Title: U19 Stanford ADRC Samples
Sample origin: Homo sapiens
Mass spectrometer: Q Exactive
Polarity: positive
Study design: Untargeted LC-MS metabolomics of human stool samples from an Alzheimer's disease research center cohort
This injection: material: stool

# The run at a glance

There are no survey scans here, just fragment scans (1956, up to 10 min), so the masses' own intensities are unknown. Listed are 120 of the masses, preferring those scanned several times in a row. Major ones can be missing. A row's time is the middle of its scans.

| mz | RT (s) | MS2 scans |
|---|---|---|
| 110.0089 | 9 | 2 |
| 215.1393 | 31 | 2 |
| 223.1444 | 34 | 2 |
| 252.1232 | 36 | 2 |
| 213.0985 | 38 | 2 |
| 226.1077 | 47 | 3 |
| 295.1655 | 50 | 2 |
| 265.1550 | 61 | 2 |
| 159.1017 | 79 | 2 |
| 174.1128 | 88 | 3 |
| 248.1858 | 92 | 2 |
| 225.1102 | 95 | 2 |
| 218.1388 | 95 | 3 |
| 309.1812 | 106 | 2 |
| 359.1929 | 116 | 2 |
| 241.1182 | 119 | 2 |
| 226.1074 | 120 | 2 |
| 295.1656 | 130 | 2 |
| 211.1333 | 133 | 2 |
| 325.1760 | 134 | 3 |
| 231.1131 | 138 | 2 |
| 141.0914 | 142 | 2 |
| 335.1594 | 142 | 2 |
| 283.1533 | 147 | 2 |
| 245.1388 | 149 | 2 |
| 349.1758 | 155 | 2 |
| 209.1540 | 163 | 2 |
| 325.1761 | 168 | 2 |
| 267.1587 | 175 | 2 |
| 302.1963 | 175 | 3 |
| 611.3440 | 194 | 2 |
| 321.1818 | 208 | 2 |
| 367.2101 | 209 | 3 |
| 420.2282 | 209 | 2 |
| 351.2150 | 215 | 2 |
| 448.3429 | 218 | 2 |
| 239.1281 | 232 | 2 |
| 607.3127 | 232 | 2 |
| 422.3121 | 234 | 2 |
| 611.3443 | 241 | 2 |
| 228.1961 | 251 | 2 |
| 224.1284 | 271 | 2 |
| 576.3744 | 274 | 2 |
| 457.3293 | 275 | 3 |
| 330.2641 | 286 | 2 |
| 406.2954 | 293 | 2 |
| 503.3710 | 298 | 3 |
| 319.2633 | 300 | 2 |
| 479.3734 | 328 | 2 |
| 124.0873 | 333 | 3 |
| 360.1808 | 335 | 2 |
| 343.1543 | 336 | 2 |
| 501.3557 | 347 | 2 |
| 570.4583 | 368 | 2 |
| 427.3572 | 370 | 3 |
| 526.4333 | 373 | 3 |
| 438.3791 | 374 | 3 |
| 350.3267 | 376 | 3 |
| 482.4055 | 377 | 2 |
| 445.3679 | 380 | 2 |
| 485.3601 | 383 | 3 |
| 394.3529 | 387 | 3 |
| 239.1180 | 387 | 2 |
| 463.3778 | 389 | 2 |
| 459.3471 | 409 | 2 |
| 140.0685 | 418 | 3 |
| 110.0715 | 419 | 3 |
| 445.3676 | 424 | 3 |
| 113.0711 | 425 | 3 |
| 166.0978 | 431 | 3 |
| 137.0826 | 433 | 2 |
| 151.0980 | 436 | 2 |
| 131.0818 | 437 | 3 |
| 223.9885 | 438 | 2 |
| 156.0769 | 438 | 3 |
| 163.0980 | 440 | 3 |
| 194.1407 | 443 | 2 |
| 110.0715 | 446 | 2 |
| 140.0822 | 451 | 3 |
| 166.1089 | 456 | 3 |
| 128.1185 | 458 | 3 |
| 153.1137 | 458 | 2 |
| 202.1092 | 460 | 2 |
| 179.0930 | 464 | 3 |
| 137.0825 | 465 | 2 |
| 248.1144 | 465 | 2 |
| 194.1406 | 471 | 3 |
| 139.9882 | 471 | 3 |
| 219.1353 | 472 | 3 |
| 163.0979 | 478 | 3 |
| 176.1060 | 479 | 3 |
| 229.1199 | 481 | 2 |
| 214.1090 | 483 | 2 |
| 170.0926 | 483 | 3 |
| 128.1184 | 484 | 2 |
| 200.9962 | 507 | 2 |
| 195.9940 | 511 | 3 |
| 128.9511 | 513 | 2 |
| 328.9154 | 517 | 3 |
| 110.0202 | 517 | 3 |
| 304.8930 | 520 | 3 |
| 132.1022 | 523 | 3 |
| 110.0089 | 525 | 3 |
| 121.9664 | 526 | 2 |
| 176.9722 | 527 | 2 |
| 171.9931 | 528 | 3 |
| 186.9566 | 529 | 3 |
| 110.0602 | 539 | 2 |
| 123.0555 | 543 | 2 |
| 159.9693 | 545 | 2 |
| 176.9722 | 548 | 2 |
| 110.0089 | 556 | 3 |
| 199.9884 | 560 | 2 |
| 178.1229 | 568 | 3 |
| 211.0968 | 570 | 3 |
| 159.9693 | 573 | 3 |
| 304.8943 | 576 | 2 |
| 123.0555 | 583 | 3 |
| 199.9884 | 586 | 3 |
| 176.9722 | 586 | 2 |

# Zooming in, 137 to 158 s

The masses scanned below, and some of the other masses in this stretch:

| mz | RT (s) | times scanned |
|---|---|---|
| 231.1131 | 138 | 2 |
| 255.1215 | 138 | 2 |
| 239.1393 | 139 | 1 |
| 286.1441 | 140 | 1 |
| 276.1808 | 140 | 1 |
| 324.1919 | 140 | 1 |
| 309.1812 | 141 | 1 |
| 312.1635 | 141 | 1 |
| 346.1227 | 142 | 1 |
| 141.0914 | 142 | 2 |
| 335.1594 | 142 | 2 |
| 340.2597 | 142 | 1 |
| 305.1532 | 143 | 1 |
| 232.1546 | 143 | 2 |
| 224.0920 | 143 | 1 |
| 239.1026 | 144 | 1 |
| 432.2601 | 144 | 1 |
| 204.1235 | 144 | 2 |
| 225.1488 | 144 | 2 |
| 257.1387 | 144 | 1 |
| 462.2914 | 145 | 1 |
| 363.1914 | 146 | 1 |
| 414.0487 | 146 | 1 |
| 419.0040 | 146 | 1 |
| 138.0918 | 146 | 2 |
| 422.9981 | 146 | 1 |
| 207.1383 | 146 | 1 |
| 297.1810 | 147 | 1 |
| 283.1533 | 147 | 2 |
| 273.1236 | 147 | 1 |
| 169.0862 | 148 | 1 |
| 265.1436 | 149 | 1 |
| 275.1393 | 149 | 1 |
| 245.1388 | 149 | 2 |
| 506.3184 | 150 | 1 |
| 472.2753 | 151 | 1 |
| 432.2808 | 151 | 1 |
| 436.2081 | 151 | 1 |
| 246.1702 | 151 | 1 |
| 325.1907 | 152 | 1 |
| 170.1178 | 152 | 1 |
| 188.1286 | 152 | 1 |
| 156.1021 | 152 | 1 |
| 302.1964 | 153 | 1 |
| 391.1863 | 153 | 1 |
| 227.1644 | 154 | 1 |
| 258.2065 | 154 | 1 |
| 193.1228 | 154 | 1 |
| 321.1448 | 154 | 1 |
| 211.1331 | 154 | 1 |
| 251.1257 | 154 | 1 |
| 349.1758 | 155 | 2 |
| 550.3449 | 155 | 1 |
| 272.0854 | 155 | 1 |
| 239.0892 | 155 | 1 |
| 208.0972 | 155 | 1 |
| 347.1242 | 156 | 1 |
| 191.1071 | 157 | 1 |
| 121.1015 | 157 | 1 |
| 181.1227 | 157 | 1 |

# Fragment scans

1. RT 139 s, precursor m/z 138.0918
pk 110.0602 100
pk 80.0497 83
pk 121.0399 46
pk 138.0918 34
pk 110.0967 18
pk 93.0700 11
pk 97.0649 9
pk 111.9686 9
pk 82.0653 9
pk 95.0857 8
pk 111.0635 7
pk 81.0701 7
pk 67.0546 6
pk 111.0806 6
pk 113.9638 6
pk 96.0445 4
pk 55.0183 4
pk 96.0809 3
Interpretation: Ion formula C8H12NO+; adduct and structure open. Confidence 0.95.
Peaks: 67.0546 C5H7+ (C3H5NO lost); 80.0497 C5H6N+ (C3H6O lost); 81.0701 C6H9+ (C2H3NO lost); 82.0653 C5H8N+ (C3H4O lost); 93.0700 C7H9+ (CH3NO lost); 95.0857 C7H11+ (HNCO lost); 96.0445 C5H6NO+ (C3H6 lost); 97.0649 C6H9O+ (C2H3N lost); 110.0602 C6H8NO+ (C2H4 lost); 110.0967 C7H12N+ (CO lost); 111.0806 C7H11O+ (HCN lost); 138.0918 precursor

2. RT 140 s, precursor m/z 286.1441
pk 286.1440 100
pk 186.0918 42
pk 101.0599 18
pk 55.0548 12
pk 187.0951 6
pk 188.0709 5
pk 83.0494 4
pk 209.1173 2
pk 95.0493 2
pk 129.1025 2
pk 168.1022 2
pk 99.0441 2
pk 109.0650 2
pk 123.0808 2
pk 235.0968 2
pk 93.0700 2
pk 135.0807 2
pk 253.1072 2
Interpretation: Ion formula C17H20NO3+; adduct and structure open. Confidence 0.98.
Peaks: 55.0548 C4H7+; 83.0494 C5H7O+; 93.0700 C7H9+; 95.0493 C6H7O+; 99.0441 C5H7O2+; 101.0599 C5H9O2+; 109.0650 C7H9O+; 123.0808 C8H11O+; 135.0807 C9H11O+; 168.1022 C9H14NO2+; 186.0918 C12H12NO+; 188.0709 C11H10NO2+ (C6H10O lost); 209.1173 C12H17O3+ (C5H3N lost); 286.1440 precursor

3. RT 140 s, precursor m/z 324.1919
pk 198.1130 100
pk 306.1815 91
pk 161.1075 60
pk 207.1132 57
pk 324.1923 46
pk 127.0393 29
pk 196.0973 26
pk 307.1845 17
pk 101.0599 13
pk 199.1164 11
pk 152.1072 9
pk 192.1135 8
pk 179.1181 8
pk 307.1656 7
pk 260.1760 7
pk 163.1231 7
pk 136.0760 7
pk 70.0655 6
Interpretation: Ion formula C16H26N3O4+; adduct and structure open. Confidence 0.96.
Peaks: 70.0655 C4H8N+; 101.0599 C5H9O2+; 127.0393 C6H7O3+; 136.0760 C8H10NO+; 152.1072 C9H14NO+; 161.1075 C10H13N2+; 163.1231 C10H15N2+; 179.1181 C10H15N2O+; 192.1135 C10H14N3O+; 196.0973 C10H14NO3+; 198.1130 C10H16NO3+; 207.1132 C11H15N2O2+; 260.1760 C15H22N3O+ (CH2O2 + H2O lost); 306.1815 C16H24N3O3+ (H2O lost); 307.1656 C16H23N2O4+ (NH3 lost); 324.1923 precursor

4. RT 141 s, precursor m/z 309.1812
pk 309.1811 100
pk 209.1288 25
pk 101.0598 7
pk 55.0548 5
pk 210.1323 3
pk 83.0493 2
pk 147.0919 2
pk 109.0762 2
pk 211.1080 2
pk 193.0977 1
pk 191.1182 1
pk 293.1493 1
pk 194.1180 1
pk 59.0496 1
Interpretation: Tentative composition C16H25N2O4+. Confidence 0.58.
Peaks: 55.0548 C4H7+; 83.0493 C5H7O+; 101.0598 C5H9O2+; 109.0762 C6H9N2+; 147.0919 C9H11N2+; 191.1182 C11H15N2O+; 193.0977 C10H13N2O2+; 209.1288 C11H17N2O2+; 211.1080 C10H15N2O3+ (C6H10O lost); 293.1493 C15H21N2O4+ (CH4 lost); 309.1811 precursor

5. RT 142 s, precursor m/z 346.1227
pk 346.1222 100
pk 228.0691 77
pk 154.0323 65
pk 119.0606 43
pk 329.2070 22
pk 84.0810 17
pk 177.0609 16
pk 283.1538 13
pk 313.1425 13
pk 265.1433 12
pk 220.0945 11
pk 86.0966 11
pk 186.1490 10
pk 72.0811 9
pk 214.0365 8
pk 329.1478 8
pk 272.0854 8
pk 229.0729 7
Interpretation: Ion C17H20N3O3S+, likely [M+H]+ of C17H19N3O3S; structure open. Confidence 0.91. Likely class: Benzimidazoles.
Peaks: 72.0811 C4H10N+; 84.0810 C5H10N+; 86.0966 C5H12N+; 119.0606 C7H7N2+; 154.0323 C7H8NOS+; 177.0609 C10H11NS+•; 228.0691 C10H14NO3S+; 272.0854 C14H14N3OS+ (C3H6O2 lost); 313.1425 C17H19N3O3+•; 346.1222 precursor
Chance of each structure for C17H19N3O3S [M+H]+: Cc1c(OCC(O)CO)ccnc1CSc1nc2ccccc2[nH]1 (in silico), p=0.22; none of these, p=0.78

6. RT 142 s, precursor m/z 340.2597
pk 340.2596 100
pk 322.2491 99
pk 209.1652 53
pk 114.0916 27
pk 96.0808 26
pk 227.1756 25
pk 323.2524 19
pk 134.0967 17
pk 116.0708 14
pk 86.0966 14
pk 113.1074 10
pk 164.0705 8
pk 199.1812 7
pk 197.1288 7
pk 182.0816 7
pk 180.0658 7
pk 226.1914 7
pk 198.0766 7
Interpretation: Ion C18H34N3O3+, likely [M+H]+ of C18H33N3O3; structure open. Confidence 0.85.
Peaks: 86.0966 C5H12N+; 96.0808 C6H10N+; 113.1074 C6H13N2+; 114.0916 C6H12NO+; 116.0708 C5H10NO2+; 134.0967 C9H12N+; 164.0705 C9H10NO2+; 180.0658 C9H10NO3+; 182.0816 C9H12NO3+; 197.1288 C10H17N2O2+; 199.1812 C11H23N2O+; 209.1652 C12H21N2O+; 226.1914 C12H24N3O+; 227.1756 C12H23N2O2+; 322.2491 C18H32N3O2+ (H2O lost); 340.2596 precursor
Chance of each structure: O=C1CCCCCNC(=O)CCCCCNC(=O)CCCCCN1 as [M+H]+, p=0.52; 6-[6-(6-aminohexanoylamino)hexanoylamino]hexanoic acid, NCCCCCC(=O)NCCCCCC(=O)NCCCCCC(=O)O as [M+H-H2O]+, p=0.04; none of these, p=0.44

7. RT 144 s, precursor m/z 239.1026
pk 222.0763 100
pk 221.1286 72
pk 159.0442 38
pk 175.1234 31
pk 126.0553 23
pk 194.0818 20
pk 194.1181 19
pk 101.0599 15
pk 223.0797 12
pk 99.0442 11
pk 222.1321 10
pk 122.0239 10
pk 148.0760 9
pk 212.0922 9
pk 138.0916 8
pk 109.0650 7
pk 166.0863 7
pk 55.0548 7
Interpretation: Ion formula C11H15N2O4+; adduct and structure open. A better scan would help confirm this. Confidence 0.96.
Peaks: 55.0548 C4H7+; 99.0442 C5H7O2+; 101.0599 C5H9O2+; 109.0650 C7H9O+; 122.0239 C6H4NO2+; 126.0553 C6H8NO2+; 138.0916 C8H12NO+; 148.0760 C9H10NO+ (C2H5NO3 lost); 159.0442 C10H7O2+; 166.0863 C9H12NO2+ (C2H3NO2 lost); 194.0818 C10H12NO3+ (CH3NO lost); 212.0922 C10H14NO4+ (HCN lost); 222.0763 C11H12NO4+ (NH3 lost)

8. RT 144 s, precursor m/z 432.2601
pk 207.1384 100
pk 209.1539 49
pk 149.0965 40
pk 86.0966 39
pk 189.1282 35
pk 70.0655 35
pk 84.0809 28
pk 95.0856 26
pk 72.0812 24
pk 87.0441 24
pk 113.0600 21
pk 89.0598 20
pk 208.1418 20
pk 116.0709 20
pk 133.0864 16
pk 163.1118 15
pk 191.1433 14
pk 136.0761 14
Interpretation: Ion formula C21H38NO8+; adduct and structure open. Confidence 0.93.
Peaks: 87.0441 C4H7O2+; 89.0598 C4H9O2+; 95.0856 C7H11+; 113.0600 C6H9O2+; 133.0864 C6H13O3+; 149.0965 C10H13O+; 163.1118 C11H15O+; 189.1282 C13H17O+; 191.1433 C13H19O+; 207.1384 C13H19O2+; 209.1539 C13H21O2+

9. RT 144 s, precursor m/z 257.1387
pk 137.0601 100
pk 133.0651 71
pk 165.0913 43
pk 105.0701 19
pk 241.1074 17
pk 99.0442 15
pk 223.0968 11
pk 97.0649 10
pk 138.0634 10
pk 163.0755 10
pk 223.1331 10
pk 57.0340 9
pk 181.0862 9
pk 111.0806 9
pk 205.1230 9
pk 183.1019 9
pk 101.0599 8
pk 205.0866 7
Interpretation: Ion C13H21O5+, likely [M+H]+ of C13H20O5; structure open. Confidence 0.98.
Peaks: 57.0340 C3H5O+; 97.0649 C6H9O+; 99.0442 C5H7O2+; 101.0599 C5H9O2+; 105.0701 C8H9+; 111.0806 C7H11O+; 133.0651 C9H9O+; 137.0601 C8H9O2+; 163.0755 C10H11O2+; 165.0913 C10H13O2+ (C3H8O3 lost); 181.0862 C10H13O3+ (C3H8O2 lost); 183.1019 C10H15O3+ (C3H6O2 lost); 205.0866 C12H13O3+; 223.0968 C12H15O4+; 241.1074 C12H17O5+ (CH4 lost)
Chance of each structure for C13H20O5 [M+H]+: 2-[4-(3-Hydroxypropyl)-2-methoxyphenoxy]-1,3-propanediol, COc1cc(CCCO)ccc1OC(CO)CO, p=0.18; none of these, p=0.82

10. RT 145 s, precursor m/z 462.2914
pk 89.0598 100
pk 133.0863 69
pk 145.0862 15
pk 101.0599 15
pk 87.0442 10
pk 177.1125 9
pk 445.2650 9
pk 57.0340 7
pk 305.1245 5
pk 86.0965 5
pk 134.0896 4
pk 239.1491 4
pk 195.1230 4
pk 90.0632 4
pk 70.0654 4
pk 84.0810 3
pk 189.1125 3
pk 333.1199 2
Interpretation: Ion formula C19H44NO11+; adduct and structure open. Confidence 0.99. Likely class: Glycerolipids.
Peaks: 57.0340 C3H5O+; 87.0442 C4H7O2+; 89.0598 C4H9O2+; 101.0599 C5H9O2+; 133.0863 C6H13O3+; 145.0862 C7H13O3+; 177.1125 C8H17O4+; 239.1491 C10H23O6+; 445.2650 C19H41O11+ (NH3 lost)

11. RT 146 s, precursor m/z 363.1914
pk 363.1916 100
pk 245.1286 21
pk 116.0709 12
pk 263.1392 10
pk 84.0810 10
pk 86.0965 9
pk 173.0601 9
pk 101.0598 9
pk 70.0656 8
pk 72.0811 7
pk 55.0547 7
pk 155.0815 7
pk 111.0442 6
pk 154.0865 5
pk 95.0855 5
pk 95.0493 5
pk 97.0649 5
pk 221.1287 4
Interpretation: Tentative composition C19H27N2O5+. Confidence 0.60.
Peaks: 55.0547 C4H7+; 70.0656 C4H8N+; 72.0811 C4H10N+; 84.0810 C5H10N+; 86.0965 C5H12N+; 95.0493 C6H7O+; 95.0855 C7H11+; 97.0649 C6H9O+; 101.0598 C5H9O2+; 111.0442 C6H7O2+; 116.0709 C5H10NO2+; 154.0865 C8H12NO2+; 155.0815 C7H11N2O2+; 173.0601 C11H9O2+; 221.1287 C12H17N2O2+; 245.1286 C14H17N2O2+; 263.1392 C14H19N2O3+; 363.1916 precursor
Chance of each structure for C19H26N2O5 [M+H]+: CC(C)(C)OC(=O)NC(Cc1ccccc1)C(=O)N1CCCC1C(=O)O, p=0.38; none of these, p=0.62

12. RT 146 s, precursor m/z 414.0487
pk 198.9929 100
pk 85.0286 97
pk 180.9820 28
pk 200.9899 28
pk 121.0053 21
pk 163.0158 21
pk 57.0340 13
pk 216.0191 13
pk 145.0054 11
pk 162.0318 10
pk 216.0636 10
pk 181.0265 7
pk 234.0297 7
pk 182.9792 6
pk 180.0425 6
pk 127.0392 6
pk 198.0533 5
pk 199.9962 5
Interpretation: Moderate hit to Sucralose, OCC1OC(OC2(CCl)OC(CCl)C(O)C2O)C(O)C(O)C1Cl; C12H19Cl3O8 as [M+NH4]+. The formula is firmer than the structure. Class: Organic oxygen compounds / Organooxygen compounds.
Peaks: 85.0286 C4H5O2+; 121.0053 C4H6ClO2+; 127.0392 C6H7O3+; 145.0054 C6H6ClO2+; 162.0318 C6H9ClNO2+; 163.0158 C6H8ClO3+; 180.0425 C6H11ClNO3+; 180.9820 C6H7Cl2O2+; 198.9929 C6H9Cl2O3+

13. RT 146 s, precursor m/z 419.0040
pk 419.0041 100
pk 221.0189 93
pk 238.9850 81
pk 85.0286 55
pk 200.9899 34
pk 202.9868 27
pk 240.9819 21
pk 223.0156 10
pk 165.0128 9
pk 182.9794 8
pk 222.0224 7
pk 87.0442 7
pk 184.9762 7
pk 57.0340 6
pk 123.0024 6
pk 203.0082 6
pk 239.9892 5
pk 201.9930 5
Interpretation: Elutes with scan 12, and together they fit one molecule, C12H19Cl3O8, as [M+NH4]+ there and [M+Na]+ here. Likely Sucralose, OCC1OC(OC2(CCl)OC(CCl)C(O)C2O)C(O)C(O)C1Cl or a close isomer (C12H19Cl3O8, [M+Na]+). Confidence 0.86. Likely class: Organooxygen compounds.
Peaks: 57.0340 C3H5O+; 85.0286 C4H5O2+; 87.0442 C4H7O2+; 203.0082 C6H9ClNaO4+; 221.0189 C6H11ClNaO5+; 223.0156 C11H8ClO3+; 238.9850 C6H10Cl2NaO4+; 240.9819 C11H7Cl2O2+; 419.0041 precursor

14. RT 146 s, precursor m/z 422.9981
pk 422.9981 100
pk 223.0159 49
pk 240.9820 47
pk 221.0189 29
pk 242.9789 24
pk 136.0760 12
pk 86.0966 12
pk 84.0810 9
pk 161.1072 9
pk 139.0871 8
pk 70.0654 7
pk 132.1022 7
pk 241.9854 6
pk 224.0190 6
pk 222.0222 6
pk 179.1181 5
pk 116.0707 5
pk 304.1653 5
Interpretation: Low-mass fragments fit 161.1072 C10H13N2+, 139.0871 C7H11N2O+, 136.0760 C8H10NO+, 132.1022 C6H14NO2+, 116.0707 C5H10NO2+, 86.0966 C5H12N+, 84.0810 C5H10N+, 70.0654 C4H8N+. Possible markers: 136.0760 (tyrosine immonium), 86.0966 (leucine or isoleucine immonium), 84.0810 (lysine or pipecolate immonium). No formula scored well. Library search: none.

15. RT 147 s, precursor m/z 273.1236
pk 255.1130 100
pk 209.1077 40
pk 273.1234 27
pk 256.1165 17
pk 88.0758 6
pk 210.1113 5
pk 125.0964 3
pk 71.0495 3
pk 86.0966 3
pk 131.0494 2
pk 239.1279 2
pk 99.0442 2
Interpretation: Ion C15H17N2O3+, likely [M+H]+ of C15H16N2O3; structure open. Confidence 0.90.
Peaks: 88.0758 C4H10NO+; 209.1077 C14H13N2+ (CH2O2 + H2O lost); 255.1130 C15H15N2O2+ (H2O lost); 273.1234 precursor

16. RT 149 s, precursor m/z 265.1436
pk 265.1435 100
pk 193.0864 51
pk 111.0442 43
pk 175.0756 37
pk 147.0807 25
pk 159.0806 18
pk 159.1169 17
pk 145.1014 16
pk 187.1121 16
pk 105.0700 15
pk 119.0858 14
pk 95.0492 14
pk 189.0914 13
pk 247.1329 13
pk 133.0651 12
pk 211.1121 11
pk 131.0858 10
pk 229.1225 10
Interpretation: Ion formula C15H21O4+; adduct and structure open. Confidence 1.00.
Peaks: 95.0492 C6H7O+; 105.0700 C8H9+; 111.0442 C6H7O2+; 119.0858 C9H11+; 131.0858 C10H11+; 133.0651 C9H9O+; 145.1014 C11H13+; 147.0807 C10H11O+; 159.0806 C11H11O+; 159.1169 C12H15+; 175.0756 C11H11O2+ (C4H10O2 lost); 187.1121 C13H15O+ (C2H6O3 lost); 189.0914 C12H13O2+ (C3H8O2 lost); 193.0864 C11H13O3+ (C4H8O lost); 211.1121 C15H15O+ (3 H2O lost); 229.1225 C15H17O2+ (2 H2O lost); 247.1329 C15H19O3+ (H2O lost); 265.1435 precursor

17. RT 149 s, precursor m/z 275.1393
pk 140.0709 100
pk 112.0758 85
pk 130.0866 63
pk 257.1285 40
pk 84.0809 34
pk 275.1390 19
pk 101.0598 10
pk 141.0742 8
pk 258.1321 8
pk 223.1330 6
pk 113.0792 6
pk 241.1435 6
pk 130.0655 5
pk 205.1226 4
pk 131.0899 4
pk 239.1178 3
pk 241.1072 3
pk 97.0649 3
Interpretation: Ion C15H19N2O3+, likely [M+H]+ of C15H18N2O3; structure open. Confidence 0.94.
Peaks: 84.0809 C5H10N+; 101.0598 C5H9O2+; 112.0758 C6H10NO+; 130.0655 C9H8N+; 130.0866 C6H12NO2+; 140.0709 C7H10NO2+; 257.1285 C15H17N2O2+ (H2O lost); 275.1390 precursor
Chance of each structure for C15H18N2O3 [M+H]+: O=C(O)CCCCNCC(=O)c1c[nH]c2ccccc12 (in silico), p=0.10; none of these, p=0.90

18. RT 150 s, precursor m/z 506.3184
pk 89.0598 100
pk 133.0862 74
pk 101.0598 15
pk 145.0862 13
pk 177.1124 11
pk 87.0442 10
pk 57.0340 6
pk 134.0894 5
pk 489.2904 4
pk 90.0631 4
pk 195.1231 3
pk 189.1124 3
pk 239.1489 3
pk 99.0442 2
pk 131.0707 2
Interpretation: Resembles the [M+NH4]+ spectrum of undecaethylene glycol (OCCOCCOCCOCCOCCOCCOCCOCCOCCOCCOCCO, m/z 520.3328); the precursor differs by -CH2. That gives C21H44O12 ([M+NH4]+). Likely change: one CH2 fewer (demethylated form or lower homolog). The formula is firmer than the structure.
Peaks: 87.0442 C4H7O2+; 89.0598 C4H9O2+; 131.0707 C6H11O3+; 133.0862 C6H13O3+; 177.1124 C8H17O4+; 489.2904 C21H45O12+ (NH3 lost)

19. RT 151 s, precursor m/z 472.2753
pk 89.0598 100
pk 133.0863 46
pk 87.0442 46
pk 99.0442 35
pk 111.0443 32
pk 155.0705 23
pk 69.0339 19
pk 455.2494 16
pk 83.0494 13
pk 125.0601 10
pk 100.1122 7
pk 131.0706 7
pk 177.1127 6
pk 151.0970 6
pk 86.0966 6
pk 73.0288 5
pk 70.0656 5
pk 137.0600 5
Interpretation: Ion formula C20H42NO11+; adduct and structure open. Confidence 0.97.
Peaks: 69.0339 C4H5O+; 73.0288 C3H5O2+; 83.0494 C5H7O+; 87.0442 C4H7O2+; 89.0598 C4H9O2+; 99.0442 C5H7O2+; 111.0443 C6H7O2+; 125.0601 C7H9O2+; 131.0706 C6H11O3+; 133.0863 C6H13O3+; 137.0600 C8H9O2+; 151.0970 C6H15O4+; 155.0705 C8H11O3+; 177.1127 C8H17O4+; 455.2494 C20H39O11+ (NH3 lost)

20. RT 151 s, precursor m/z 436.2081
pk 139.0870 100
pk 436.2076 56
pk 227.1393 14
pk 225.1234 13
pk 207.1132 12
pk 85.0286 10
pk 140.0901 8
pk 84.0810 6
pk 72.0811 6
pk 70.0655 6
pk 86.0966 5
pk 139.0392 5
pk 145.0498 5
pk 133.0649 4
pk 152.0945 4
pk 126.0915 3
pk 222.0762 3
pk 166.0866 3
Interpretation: Ion C21H30N3O7+, likely [M+H]+ of C21H29N3O7; structure open. Confidence 0.82. Likely class: Benzene and substituted derivatives.
Peaks: 70.0655 C4H8N+; 72.0811 C4H10N+; 84.0810 C5H10N+; 85.0286 C4H5O2+; 86.0966 C5H12N+; 133.0649 C9H9O+; 139.0392 C7H7O3+; 139.0870 C7H11N2O+; 145.0498 C6H9O4+; 207.1132 C11H15N2O2+; 225.1234 C11H17N2O3+; 227.1393 C11H19N2O3+; 436.2076 precursor
Chance of each structure for C21H29N3O7 [M+H]+: CC(C)c1[nH]nc(OC2OC(CO)C(O)C(O)C2O)c1Cc1ccc(CC(N)=O)cc1, p=0.31; CC(=O)Nc1ccc(Cc2c(OC3OC(CO)C(O)C(O)C3O)n[nH]c2C(C)C)cc1, p=0.26; none of these, p=0.43

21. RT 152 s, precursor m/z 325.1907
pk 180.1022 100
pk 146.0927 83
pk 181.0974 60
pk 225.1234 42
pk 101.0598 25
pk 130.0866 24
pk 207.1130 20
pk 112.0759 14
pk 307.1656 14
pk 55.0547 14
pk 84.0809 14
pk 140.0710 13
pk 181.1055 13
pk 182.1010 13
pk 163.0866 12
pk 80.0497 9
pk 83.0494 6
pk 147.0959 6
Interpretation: Tentative composition C20H25N2O2+. A better scan would help confirm this. Confidence 0.53.
Peaks: 55.0547 C4H7+; 80.0497 C5H6N+; 83.0494 C5H7O+; 84.0809 C5H10N+; 101.0598 C5H9O2+; 112.0759 C6H10NO+; 130.0866 C6H12NO2+; 140.0710 C7H10NO2+; 163.0866 C9H11N2O+; 180.1022 C10H14NO2+; 181.0974 C9H13N2O2+; 207.1130 C11H15N2O2+

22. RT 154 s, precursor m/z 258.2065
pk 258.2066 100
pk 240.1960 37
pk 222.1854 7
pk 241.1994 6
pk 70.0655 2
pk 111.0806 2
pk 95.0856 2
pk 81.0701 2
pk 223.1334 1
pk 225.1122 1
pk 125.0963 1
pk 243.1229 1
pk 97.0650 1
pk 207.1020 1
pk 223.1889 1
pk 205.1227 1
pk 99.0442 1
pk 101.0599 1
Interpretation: Ion C14H28NO3+, likely [M+H]+ of C14H27NO3; structure open. Confidence 0.92.
Peaks: 70.0655 C4H8N+; 81.0701 C6H9+; 95.0856 C7H11+; 111.0806 C7H11O+; 222.1854 C14H24NO+ (2 H2O lost); 240.1960 C14H26NO2+ (H2O lost); 258.2066 precursor
Chance of each structure for C14H27NO3 [M+H]+: CC1NC(CCCCCCCC(=O)O)CCC1O, p=0.21; none of these, p=0.79

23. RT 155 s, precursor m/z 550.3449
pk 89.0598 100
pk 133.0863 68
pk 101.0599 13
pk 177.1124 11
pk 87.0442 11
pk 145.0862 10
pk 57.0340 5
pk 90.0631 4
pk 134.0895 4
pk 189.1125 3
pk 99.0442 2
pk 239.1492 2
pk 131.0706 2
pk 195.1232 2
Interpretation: [M+NH4]+ of C23H48O13; a weak lead is OCCOCCOCCOCC(COCCOCCO)(COCCOCCO)COCCOCCO or something close to it. Confidence 0.52.
Peaks: 57.0340 C3H5O+; 87.0442 C4H7O2+; 89.0598 C4H9O2+; 101.0599 C5H9O2+; 133.0863 C6H13O3+; 145.0862 C7H13O3+; 177.1124 C8H17O4+

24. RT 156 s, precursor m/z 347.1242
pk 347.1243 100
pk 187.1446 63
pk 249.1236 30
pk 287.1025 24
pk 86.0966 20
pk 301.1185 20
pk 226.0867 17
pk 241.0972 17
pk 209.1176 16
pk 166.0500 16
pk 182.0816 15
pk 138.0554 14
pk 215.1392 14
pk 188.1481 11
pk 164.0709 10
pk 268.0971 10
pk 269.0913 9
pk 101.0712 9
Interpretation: Tentative composition C17H19N2O6+. Confidence 0.78.
Peaks: 86.0966 C5H12N+; 101.0712 C4H9N2O+; 138.0554 C7H8NO2+; 164.0709 C9H10NO2+; 166.0500 C8H8NO3+; 182.0816 C9H12NO3+; 226.0867 C14H12NO2+; 241.0972 C14H13N2O2+; 249.1236 C13H17N2O3+ (C4H2O3 lost); 268.0971 C16H14NO3+ (CH5NO3 lost); 287.1025 C15H15N2O4+ (C2H4O2 lost); 301.1185 C16H17N2O4+ (CH2O2 lost); 347.1243 precursor

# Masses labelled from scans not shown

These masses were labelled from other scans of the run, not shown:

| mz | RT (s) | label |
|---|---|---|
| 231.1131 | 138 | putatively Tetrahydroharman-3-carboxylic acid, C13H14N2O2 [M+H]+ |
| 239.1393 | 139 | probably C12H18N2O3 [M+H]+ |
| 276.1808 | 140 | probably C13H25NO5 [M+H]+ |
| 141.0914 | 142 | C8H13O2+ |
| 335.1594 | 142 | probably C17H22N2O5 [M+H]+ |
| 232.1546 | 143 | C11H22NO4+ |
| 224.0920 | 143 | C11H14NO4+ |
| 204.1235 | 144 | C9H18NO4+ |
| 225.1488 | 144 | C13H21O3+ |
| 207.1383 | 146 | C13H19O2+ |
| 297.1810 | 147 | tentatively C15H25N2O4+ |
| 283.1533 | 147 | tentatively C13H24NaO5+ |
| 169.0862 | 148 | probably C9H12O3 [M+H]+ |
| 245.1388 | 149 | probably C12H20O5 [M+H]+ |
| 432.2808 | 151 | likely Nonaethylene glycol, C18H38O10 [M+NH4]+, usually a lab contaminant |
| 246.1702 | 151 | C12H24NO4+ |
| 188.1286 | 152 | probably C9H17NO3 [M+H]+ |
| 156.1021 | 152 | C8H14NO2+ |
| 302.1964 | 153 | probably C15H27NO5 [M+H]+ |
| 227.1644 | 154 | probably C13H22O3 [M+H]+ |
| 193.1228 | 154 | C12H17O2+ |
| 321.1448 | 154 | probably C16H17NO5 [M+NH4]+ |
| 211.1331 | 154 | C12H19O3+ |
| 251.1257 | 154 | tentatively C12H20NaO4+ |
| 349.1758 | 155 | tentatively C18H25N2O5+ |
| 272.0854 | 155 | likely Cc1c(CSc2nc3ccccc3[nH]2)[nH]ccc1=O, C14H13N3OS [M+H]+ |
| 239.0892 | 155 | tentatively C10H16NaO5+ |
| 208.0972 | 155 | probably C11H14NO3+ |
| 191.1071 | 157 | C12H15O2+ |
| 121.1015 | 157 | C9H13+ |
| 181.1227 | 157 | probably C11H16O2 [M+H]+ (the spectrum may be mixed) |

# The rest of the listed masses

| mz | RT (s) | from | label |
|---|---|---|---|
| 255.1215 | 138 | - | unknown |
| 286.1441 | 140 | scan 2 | C17H20NO3+ |
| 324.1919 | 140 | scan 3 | C16H26N3O4+ |
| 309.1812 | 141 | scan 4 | tentatively C16H25N2O4+ |
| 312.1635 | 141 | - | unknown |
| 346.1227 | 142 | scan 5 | probably C17H19N3O3S [M+H]+ |
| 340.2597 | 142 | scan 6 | probably C18H33N3O3 [M+H]+ |
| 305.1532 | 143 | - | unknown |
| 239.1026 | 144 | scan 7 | probably C11H15N2O4+ |
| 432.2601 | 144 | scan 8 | C21H38NO8+ |
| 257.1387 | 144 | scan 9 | probably C13H20O5 [M+H]+ |
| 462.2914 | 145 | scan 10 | C19H44NO11+, in a PEG-type series, so probably a contaminant |
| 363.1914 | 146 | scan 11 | tentatively C19H27N2O5+ |
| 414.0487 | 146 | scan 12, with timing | probably [M+NH4]+ of the molecule that gives 419.0040 (likely Sucralose or an isomer) |
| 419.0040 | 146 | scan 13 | likely Sucralose or an isomer, C12H19Cl3O8 [M+Na]+ |
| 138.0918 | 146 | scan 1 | C8H12NO+ |
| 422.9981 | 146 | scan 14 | unknown |
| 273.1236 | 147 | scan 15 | probably C15H16N2O3 [M+H]+ |
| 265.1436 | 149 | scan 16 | C15H21O4+ |
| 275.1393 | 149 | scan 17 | probably C15H18N2O3 [M+H]+ |
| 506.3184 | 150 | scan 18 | probably C21H44O12 [M+NH4]+, in a PEG-type series, so probably a contaminant |
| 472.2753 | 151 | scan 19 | C20H42NO11+, in a PEG-type series, so probably a contaminant |
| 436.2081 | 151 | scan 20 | probably C21H29N3O7 [M+H]+ |
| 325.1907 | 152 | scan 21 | tentatively C20H25N2O2+ |
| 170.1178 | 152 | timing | probably [M+H-H2O]+ of the molecule that gives 188.1286 (C9H17NO3) |
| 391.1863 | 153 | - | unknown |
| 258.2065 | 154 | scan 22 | probably C14H27NO3 [M+H]+ |
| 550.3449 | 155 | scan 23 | tentatively OCCOCCOCCOCC(COCCOCCO)(COCCOCCO)COCCOCCO or an isomer, C23H48O13 [M+NH4]+, usually a lab contaminant |
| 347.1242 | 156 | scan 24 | tentatively C17H19N2O6+ |

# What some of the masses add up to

- At 146 s, 2 masses probably come from one molecule, likely Sucralose or an isomer (C12H19Cl3O8): 419.0040 [M+Na]+ and 414.0487 [M+NH4]+.
- At 152 s, 2 masses probably come from one molecule, C9H17NO3: 188.1286 [M+H]+ and 170.1178 [M+H-H2O]+.